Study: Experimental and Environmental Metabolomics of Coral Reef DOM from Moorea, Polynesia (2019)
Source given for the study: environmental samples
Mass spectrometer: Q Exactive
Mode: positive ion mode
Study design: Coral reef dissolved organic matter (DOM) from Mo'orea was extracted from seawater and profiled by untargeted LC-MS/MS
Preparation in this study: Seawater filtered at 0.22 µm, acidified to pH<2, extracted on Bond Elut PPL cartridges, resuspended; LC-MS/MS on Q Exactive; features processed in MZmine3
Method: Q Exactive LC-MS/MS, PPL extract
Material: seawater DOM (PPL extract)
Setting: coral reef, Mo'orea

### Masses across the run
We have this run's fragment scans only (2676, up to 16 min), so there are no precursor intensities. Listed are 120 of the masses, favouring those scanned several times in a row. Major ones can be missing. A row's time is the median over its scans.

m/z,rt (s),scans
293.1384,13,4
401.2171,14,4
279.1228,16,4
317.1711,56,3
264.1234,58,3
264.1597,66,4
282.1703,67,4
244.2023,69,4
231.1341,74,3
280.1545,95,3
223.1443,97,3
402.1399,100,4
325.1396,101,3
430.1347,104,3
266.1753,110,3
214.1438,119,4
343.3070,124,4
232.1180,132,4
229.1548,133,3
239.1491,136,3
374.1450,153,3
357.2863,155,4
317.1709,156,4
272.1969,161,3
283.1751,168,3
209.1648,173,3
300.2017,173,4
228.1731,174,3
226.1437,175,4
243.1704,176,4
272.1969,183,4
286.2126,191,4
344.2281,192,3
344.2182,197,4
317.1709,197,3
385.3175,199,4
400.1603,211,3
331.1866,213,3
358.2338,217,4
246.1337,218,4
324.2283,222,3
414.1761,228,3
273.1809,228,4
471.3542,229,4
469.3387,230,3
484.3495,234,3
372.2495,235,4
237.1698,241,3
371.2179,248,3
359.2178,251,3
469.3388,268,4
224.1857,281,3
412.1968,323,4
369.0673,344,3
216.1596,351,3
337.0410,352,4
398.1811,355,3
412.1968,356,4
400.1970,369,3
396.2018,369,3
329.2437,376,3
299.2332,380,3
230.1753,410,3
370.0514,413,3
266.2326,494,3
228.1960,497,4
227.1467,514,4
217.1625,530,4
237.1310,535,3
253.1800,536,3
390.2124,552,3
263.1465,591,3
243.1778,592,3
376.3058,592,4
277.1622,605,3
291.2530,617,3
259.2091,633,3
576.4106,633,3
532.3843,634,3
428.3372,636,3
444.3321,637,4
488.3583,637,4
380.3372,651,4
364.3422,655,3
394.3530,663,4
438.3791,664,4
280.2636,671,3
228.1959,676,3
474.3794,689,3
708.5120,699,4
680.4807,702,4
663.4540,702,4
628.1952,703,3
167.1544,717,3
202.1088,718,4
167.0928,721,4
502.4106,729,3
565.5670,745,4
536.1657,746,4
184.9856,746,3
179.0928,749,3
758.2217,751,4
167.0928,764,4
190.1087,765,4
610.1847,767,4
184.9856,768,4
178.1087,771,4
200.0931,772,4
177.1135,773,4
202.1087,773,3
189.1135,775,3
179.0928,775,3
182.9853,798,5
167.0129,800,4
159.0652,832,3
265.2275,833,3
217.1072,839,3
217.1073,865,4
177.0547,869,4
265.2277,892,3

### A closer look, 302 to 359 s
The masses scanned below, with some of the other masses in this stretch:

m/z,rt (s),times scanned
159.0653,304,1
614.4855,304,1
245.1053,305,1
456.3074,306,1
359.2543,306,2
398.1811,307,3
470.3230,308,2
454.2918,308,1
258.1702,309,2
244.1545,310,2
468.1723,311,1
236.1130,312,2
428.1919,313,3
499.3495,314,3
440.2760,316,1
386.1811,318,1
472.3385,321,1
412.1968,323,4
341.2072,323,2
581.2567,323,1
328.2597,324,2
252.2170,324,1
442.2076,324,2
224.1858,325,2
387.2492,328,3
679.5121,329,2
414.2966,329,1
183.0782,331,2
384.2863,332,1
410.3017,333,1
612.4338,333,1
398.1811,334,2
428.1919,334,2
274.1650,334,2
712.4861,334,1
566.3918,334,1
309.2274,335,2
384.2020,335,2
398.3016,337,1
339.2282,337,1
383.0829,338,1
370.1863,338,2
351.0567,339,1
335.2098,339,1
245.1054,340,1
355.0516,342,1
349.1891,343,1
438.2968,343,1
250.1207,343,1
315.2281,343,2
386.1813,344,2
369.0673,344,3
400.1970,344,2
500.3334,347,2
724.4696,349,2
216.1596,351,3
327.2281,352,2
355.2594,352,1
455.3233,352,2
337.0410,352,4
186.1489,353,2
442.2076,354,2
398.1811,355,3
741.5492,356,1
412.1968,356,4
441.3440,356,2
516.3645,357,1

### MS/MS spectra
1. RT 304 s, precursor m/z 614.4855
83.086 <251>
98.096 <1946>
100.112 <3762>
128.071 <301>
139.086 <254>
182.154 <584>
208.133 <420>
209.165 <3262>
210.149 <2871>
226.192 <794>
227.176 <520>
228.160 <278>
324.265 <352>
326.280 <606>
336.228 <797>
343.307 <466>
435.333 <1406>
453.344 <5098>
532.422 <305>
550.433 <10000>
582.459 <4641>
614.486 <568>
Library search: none. No formula scored well. Mass differences fit CH4O to 582.459. Fragments with one fitting formula: 100.112 C6H14N+, 98.096 C6H12N+.

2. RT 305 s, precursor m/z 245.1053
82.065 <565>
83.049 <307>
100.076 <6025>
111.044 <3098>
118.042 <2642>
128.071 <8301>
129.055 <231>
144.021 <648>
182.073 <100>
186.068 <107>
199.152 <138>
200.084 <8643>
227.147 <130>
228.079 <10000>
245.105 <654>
Best ion formula, uncertain: C15H14N2Na+. This ion alone may not settle the call. Much of the strong signal is not assigned to this ion.

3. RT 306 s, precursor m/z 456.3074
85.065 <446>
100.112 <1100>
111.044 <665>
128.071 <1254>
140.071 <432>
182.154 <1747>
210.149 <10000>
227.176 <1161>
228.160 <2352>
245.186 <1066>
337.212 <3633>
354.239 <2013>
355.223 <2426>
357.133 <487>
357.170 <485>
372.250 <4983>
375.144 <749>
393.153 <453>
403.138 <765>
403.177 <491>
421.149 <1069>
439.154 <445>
Ion C23H42N3O6+, likely [M+H]+ of C23H41N3O6; structure open.
Assigned peaks: 372.250 C18H34N3O5+ (C5H8O lost); 355.223 C18H31N2O5+; 354.239 C18H32N3O4+; 337.212 C18H29N2O4+; 245.186 C12H25N2O3+; 228.160 C12H22NO3+; 227.176 C12H23N2O2+; 210.149 C12H20NO2+; 182.154 C11H20NO+; 140.071 C7H10NO2+; 128.071 C6H10NO2+; 111.044 C6H7O2+; 100.112 C6H14N+; 85.065 C5H9O+

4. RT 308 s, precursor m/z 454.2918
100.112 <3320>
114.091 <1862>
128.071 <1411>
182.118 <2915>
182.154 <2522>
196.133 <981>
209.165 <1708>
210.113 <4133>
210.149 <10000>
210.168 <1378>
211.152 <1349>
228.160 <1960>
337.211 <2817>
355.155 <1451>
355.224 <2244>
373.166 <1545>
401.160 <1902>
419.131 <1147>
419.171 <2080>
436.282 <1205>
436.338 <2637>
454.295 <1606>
Best ion formula, uncertain: C23H40N3O6+. This ion alone may not settle the call.
Assigned peaks: 454.295 C23H40N3O6+ (precursor); 436.282 C23H38N3O5+ (H2O lost); 355.224 C18H31N2O5+ (C5H9NO lost); 228.160 C12H22NO3+; 210.149 C12H20NO2+; 210.113 C11H16NO3+; 209.165 C12H21N2O+; 196.133 C11H18NO2+; 182.154 C11H20NO+; 182.118 C10H16NO2+; 128.071 C6H10NO2+; 114.091 C6H12NO+; 100.112 C6H14N+

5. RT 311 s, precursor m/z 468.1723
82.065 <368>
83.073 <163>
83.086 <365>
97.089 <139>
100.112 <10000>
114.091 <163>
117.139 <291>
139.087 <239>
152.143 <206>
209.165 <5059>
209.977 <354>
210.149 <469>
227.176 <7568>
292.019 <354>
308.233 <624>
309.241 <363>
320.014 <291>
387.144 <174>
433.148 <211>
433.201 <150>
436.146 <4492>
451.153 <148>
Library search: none. Tentative formulas, best first: C22H31ClN3O4S+ 0.24. Mass differences fit CH4O to 436.146. Fragments with one fitting formula: 100.112 C6H14N+.

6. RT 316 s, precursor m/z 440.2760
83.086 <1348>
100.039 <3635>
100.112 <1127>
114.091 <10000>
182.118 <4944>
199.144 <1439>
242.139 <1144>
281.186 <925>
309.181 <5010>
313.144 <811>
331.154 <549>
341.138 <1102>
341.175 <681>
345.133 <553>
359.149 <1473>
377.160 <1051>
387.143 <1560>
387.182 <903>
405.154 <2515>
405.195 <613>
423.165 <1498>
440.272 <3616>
Best ion formula, uncertain: C22H38N3O6+. This ion alone may not settle the call.
Assigned peaks: 440.272 C22H38N3O6+ (precursor); 309.181 C16H25N2O4+; 281.186 C15H25N2O3+; 242.139 C12H20NO4+; 199.144 C10H19N2O2+; 182.118 C10H16NO2+; 114.091 C6H12NO+; 100.112 C6H14N+; 100.039 C4H6NO2+; 83.086 C6H11+

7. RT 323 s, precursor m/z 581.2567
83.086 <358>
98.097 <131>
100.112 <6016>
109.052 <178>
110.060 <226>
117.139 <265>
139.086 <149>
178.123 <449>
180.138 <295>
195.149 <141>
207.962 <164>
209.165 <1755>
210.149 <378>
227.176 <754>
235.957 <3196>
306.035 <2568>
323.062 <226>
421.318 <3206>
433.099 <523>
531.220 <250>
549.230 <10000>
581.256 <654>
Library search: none. Tentative formulas, best first: C27H42N4O6PS+ 0.19. Mass differences fit CH4O to 549.230. Fragments with one fitting formula: 100.112 C6H14N+.

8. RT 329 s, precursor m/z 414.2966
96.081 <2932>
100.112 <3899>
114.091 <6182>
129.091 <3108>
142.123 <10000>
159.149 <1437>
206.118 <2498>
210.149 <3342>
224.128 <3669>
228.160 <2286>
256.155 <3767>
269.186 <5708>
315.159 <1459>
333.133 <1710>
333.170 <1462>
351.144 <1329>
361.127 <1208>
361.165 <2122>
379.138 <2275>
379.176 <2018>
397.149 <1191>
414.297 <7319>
Ion C21H40N3O5+, likely [M+H]+ of C21H39N3O5; structure open.
Assigned peaks: 414.297 C21H40N3O5+ (precursor); 269.186 C14H25N2O3+; 256.155 C13H22NO4+; 228.160 C12H22NO3+; 224.128 C12H18NO3+; 210.149 C12H20NO2+; 206.118 C12H16NO2+; 159.149 C8H19N2O+; 142.123 C8H16NO+; 129.091 C7H13O2+; 114.091 C6H12NO+; 100.112 C6H14N+; 96.081 C6H10N+

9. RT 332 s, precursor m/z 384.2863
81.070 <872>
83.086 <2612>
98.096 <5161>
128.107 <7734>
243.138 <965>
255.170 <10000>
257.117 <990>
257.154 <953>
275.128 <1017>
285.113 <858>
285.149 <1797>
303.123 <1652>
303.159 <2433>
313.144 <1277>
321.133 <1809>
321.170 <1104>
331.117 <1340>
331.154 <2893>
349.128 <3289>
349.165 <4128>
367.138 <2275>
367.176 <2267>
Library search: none. No formula scored well. Fragments with one fitting formula: 128.107 C7H14NO+, 98.096 C6H12N+, 83.086 C6H11+, 81.070 C6H9+.

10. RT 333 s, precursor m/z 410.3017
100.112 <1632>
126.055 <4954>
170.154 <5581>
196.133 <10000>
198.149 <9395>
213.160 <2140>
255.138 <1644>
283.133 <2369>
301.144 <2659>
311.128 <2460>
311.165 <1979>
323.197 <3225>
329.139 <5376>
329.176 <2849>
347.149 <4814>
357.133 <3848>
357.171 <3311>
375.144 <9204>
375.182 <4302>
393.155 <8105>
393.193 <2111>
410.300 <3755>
Best ion formula, uncertain: C22H40N3O4+. This ion alone may not settle the call. Much of the strong signal is not assigned to this ion.

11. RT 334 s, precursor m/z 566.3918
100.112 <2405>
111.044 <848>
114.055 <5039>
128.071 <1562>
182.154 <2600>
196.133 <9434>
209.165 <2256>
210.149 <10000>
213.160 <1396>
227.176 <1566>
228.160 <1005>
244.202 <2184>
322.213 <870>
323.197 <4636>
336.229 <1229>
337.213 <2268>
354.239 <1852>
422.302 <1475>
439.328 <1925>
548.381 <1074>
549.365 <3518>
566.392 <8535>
Ion C29H52N5O6+, likely [M+H]+ of C29H51N5O6; structure open.
Assigned peaks: 566.392 C29H52N5O6+ (precursor); 549.365 C29H49N4O6+ (NH3 lost); 548.381 C29H50N5O5+ (H2O lost); 439.328 C23H43N4O4+; 422.302 C23H40N3O4+; 354.239 C18H32N3O4+; 337.213 C18H29N2O4+; 336.229 C18H30N3O3+; 323.197 C17H27N2O4+; 322.213 C17H28N3O3+; 244.202 C12H26N3O2+; 228.160 C12H22NO3+; 227.176 C12H23N2O2+; 213.160 C11H21N2O2+; 210.149 C12H20NO2+; 209.165 C12H21N2O+; 196.133 C11H18NO2+; 182.154 C11H20NO+; 128.071 C6H10NO2+; 114.055 C5H8NO2+; 111.044 C6H7O2+; 100.112 C6H14N+

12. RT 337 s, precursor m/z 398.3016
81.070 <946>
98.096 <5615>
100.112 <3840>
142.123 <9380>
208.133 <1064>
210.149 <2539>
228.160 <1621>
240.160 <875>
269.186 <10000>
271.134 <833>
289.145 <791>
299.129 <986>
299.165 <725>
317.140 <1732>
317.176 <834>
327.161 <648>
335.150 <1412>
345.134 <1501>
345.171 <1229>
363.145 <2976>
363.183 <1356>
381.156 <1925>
Best ion formula, uncertain: C21H40N3O4+.
Assigned peaks: 269.186 C14H25N2O3+; 240.160 C13H22NO3+; 228.160 C12H22NO3+; 210.149 C12H20NO2+; 208.133 C12H18NO2+; 142.123 C8H16NO+; 100.112 C6H14N+; 98.096 C6H12N+; 81.070 C6H9+

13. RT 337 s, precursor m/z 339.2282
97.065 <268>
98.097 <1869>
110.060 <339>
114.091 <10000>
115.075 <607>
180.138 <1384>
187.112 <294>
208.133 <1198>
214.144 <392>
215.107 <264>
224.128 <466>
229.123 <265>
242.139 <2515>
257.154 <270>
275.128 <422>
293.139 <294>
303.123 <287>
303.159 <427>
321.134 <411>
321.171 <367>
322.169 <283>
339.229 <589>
Best ion formula, uncertain: C18H31N2O4+.
Assigned peaks: 339.229 C18H31N2O4+ (precursor); 242.139 C12H20NO4+ (C6H11N lost); 224.128 C12H18NO3+; 208.133 C12H18NO2+; 180.138 C11H18NO+; 115.075 C6H11O2+; 114.091 C6H12NO+; 98.097 C6H12N+

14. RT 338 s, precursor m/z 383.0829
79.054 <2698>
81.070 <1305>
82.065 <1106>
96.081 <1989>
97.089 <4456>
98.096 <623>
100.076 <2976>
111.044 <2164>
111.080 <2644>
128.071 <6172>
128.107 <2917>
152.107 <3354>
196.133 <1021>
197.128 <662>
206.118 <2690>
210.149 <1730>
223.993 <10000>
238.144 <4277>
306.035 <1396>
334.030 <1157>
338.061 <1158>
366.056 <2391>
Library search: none. Tentative formulas, best first: C17H20ClN2O4S+ 0.57. Top candidate: [M+H]+ of C17H19ClN2O4S. Under C17H20ClN2O4S+: assigned ions: 366.056 C17H17ClNO4S+, 338.061 C16H17ClNO3S+, 334.030 C16H13ClNO3S+, 306.035 C15H13ClNO2S+, 223.993 C10H7ClNOS+, 206.118 C12H16NO2+, 197.128 C10H17N2O2+, 196.133 C11H18NO2+, 152.107 C9H14NO+, 128.107 C7H14NO+, 128.071 C6H10NO2+, 111.080 C7H11O+, 111.044 C6H7O2+, 100.076 C5H10NO+, 98.096 C6H12N+, 96.081 C6H10N+, 82.065 C5H8N+, 81.070 C6H9+, 79.054 C6H7+. Mass differences fit NH3 to 366.056, CH3NO to 338.061.

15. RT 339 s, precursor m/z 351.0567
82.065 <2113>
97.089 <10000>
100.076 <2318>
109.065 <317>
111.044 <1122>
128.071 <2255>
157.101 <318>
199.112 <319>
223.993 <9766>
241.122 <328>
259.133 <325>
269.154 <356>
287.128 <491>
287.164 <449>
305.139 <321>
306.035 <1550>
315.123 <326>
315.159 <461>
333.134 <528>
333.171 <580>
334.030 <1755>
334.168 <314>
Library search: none. Tentative formulas, best first: C16H16ClN2O3S+ 0.64; C13H11N4O8+ 0.23. Top candidate: [M+H]+ of C16H15ClN2O3S. Under C16H16ClN2O3S+: assigned product ions: 334.030 C16H13ClNO3S+, 306.035 C15H13ClNO2S+, 223.993 C10H7ClNOS+, 128.071 C6H10NO2+, 111.044 C6H7O2+, 100.076 C5H10NO+, 82.065 C5H8N+. Mass differences fit NH3 to 334.030, CH3NO to 306.035.

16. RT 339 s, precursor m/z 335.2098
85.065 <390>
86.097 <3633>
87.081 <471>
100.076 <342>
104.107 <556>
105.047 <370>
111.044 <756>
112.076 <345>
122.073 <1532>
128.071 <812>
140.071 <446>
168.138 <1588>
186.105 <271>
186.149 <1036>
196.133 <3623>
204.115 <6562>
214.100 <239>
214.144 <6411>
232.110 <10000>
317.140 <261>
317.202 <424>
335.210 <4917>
Likely calcium adduct ion: CaC13H33N3O4+.

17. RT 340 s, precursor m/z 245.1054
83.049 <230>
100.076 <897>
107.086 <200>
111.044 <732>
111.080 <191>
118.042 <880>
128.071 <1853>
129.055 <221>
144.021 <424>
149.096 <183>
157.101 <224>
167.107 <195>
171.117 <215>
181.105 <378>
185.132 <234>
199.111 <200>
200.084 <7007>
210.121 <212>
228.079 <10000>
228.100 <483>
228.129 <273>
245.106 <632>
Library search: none. Tentative formulas, best first: C11H18ClN2O2+ 0.15. Mass differences fit NH3 to 228.079, CH3NO to 200.084. Fragments with one fitting formula: 128.071 C6H10NO2+, 111.044 C6H7O2+, 100.076 C5H10NO+.

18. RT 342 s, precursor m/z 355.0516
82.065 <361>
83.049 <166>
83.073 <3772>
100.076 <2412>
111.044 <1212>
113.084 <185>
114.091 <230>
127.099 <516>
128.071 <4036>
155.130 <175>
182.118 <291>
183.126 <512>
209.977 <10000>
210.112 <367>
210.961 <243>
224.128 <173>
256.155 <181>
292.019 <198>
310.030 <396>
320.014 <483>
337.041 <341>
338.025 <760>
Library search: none. Tentative formulas, best first: C15H16ClN2O4S+ 0.68. Top candidate: [M+H]+ of C15H15ClN2O4S. Under C15H16ClN2O4S+: assigned product ions: 338.025 C15H13ClNO4S+, 320.014 C15H11ClNO3S+, 209.977 C9H5ClNOS+, 128.071 C6H10NO2+, 111.044 C6H7O2+, 100.076 C5H10NO+.

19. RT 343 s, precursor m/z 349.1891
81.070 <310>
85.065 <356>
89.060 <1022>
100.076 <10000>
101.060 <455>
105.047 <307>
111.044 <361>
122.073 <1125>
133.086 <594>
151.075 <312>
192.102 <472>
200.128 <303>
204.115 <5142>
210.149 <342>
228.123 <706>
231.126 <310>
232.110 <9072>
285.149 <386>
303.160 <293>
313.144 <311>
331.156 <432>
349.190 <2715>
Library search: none. No formula scored well. Fragments with one fitting formula: 133.086 C6H13O3+, 100.076 C5H10NO+, 89.060 C4H9O2+.

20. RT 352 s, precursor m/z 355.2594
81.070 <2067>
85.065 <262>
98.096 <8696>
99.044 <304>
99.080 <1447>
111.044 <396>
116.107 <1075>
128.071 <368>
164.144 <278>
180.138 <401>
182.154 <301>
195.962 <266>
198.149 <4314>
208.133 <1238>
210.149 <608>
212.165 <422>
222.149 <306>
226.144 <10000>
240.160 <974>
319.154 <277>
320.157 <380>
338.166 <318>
Ion C19H35N2O4+, likely [M+H]+ of C19H34N2O4; structure open.
Assigned peaks: 240.160 C13H22NO3+; 226.144 C12H20NO3+; 212.165 C12H22NO2+; 210.149 C12H20NO2+; 208.133 C12H18NO2+; 198.149 C11H20NO2+; 180.138 C11H18NO+; 116.107 C6H14NO+; 99.080 C6H11O+; 98.096 C6H12N+; 81.070 C6H9+

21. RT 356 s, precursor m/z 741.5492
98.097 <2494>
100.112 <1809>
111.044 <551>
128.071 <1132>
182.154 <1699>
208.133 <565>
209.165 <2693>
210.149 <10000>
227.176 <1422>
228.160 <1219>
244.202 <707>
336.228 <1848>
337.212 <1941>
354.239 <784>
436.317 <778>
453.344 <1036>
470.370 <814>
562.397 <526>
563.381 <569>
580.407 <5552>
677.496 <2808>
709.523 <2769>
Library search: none. No formula scored well. Mass differences fit CH4O to 709.523. Fragments with one fitting formula: 128.071 C6H10NO2+, 111.044 C6H7O2+, 100.112 C6H14N+, 98.097 C6H12N+.

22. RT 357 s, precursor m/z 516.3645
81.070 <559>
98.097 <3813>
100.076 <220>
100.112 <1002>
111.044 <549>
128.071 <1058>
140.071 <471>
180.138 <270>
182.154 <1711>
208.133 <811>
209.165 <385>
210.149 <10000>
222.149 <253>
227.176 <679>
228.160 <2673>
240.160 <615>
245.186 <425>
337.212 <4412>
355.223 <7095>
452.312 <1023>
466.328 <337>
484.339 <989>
Best ion formula, uncertain: C26H50N3O7+.
Assigned peaks: 484.339 C25H46N3O6+ (CH4O lost); 452.312 C24H42N3O5+; 355.223 C18H31N2O5+; 245.186 C12H25N2O3+; 240.160 C13H22NO3+; 228.160 C12H22NO3+; 227.176 C12H23N2O2+; 210.149 C12H20NO2+; 208.133 C12H18NO2+; 182.154 C11H20NO+; 140.071 C7H10NO2+; 128.071 C6H10NO2+; 111.044 C6H7O2+; 100.112 C6H14N+; 98.097 C6H12N+; 81.070 C6H9+

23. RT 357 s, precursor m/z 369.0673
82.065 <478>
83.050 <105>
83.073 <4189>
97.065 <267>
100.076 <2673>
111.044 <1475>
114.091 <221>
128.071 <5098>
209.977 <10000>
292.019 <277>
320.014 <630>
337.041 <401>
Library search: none. Tentative formulas, best first: C16H18ClN2O4S+ 0.56. Top candidate: [M+H]+ of C16H17ClN2O4S. Under C16H18ClN2O4S+: fragments: 337.041 C15H14ClN2O3S+, 320.014 C15H11ClNO3S+, 209.977 C9H5ClNOS+, 128.071 C6H10NO2+, 111.044 C6H7O2+, 100.076 C5H10NO+, 82.065 C5H8N+.

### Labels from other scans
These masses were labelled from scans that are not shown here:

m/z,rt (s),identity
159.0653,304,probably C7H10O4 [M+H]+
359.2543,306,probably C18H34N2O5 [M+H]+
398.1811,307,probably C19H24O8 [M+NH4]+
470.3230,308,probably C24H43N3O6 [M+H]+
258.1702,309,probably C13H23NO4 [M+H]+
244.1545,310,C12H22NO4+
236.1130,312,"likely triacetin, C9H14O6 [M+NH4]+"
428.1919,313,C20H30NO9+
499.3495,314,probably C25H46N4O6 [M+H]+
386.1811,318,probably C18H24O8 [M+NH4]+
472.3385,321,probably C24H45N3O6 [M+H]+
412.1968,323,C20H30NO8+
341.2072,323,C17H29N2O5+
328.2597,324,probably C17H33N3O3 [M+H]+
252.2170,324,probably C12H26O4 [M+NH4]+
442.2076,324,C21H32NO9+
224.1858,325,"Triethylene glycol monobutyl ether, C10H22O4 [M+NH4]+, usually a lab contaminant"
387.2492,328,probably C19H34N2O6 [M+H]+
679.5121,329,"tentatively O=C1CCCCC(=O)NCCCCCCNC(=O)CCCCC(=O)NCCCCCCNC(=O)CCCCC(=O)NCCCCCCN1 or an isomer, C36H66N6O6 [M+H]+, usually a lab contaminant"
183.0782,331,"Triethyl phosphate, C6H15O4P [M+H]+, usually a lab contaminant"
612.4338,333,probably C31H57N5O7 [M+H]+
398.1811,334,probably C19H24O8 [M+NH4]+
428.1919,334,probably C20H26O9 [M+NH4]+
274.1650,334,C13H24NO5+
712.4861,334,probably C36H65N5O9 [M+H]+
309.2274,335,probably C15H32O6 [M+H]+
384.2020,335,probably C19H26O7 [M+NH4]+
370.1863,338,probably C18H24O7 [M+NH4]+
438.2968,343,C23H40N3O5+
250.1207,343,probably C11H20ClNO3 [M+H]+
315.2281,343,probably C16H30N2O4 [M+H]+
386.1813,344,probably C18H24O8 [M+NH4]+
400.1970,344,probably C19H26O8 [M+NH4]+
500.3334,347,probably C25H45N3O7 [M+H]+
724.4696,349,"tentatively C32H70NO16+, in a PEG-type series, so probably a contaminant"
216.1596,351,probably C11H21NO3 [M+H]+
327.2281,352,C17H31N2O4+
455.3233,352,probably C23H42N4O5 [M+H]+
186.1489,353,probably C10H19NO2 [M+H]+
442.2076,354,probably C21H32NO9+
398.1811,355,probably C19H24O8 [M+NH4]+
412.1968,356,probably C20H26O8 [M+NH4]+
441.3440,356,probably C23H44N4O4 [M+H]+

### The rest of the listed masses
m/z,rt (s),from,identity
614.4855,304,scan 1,not assigned
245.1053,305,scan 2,tentatively C15H14N2Na+ (the spectrum may be mixed)
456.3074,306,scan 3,probably C23H41N3O6 [M+H]+
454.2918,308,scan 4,tentatively C23H40N3O6+
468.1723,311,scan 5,not assigned
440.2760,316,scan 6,tentatively C22H38N3O6+
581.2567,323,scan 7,not assigned
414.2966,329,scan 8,probably C21H39N3O5 [M+H]+
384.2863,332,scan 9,not assigned
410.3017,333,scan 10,tentatively C22H40N3O4+ (the spectrum may be mixed)
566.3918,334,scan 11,probably C29H51N5O6 [M+H]+
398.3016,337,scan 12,tentatively C21H40N3O4+
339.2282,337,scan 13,tentatively C18H31N2O4+
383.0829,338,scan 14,not assigned
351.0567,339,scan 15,not assigned
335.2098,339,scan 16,probably a calcium adduct ion
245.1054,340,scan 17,not assigned
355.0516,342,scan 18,not assigned
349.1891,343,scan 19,not assigned
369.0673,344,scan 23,not assigned
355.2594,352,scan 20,probably C19H34N2O4 [M+H]+
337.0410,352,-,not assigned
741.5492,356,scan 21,not assigned
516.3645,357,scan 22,tentatively C26H50N3O7+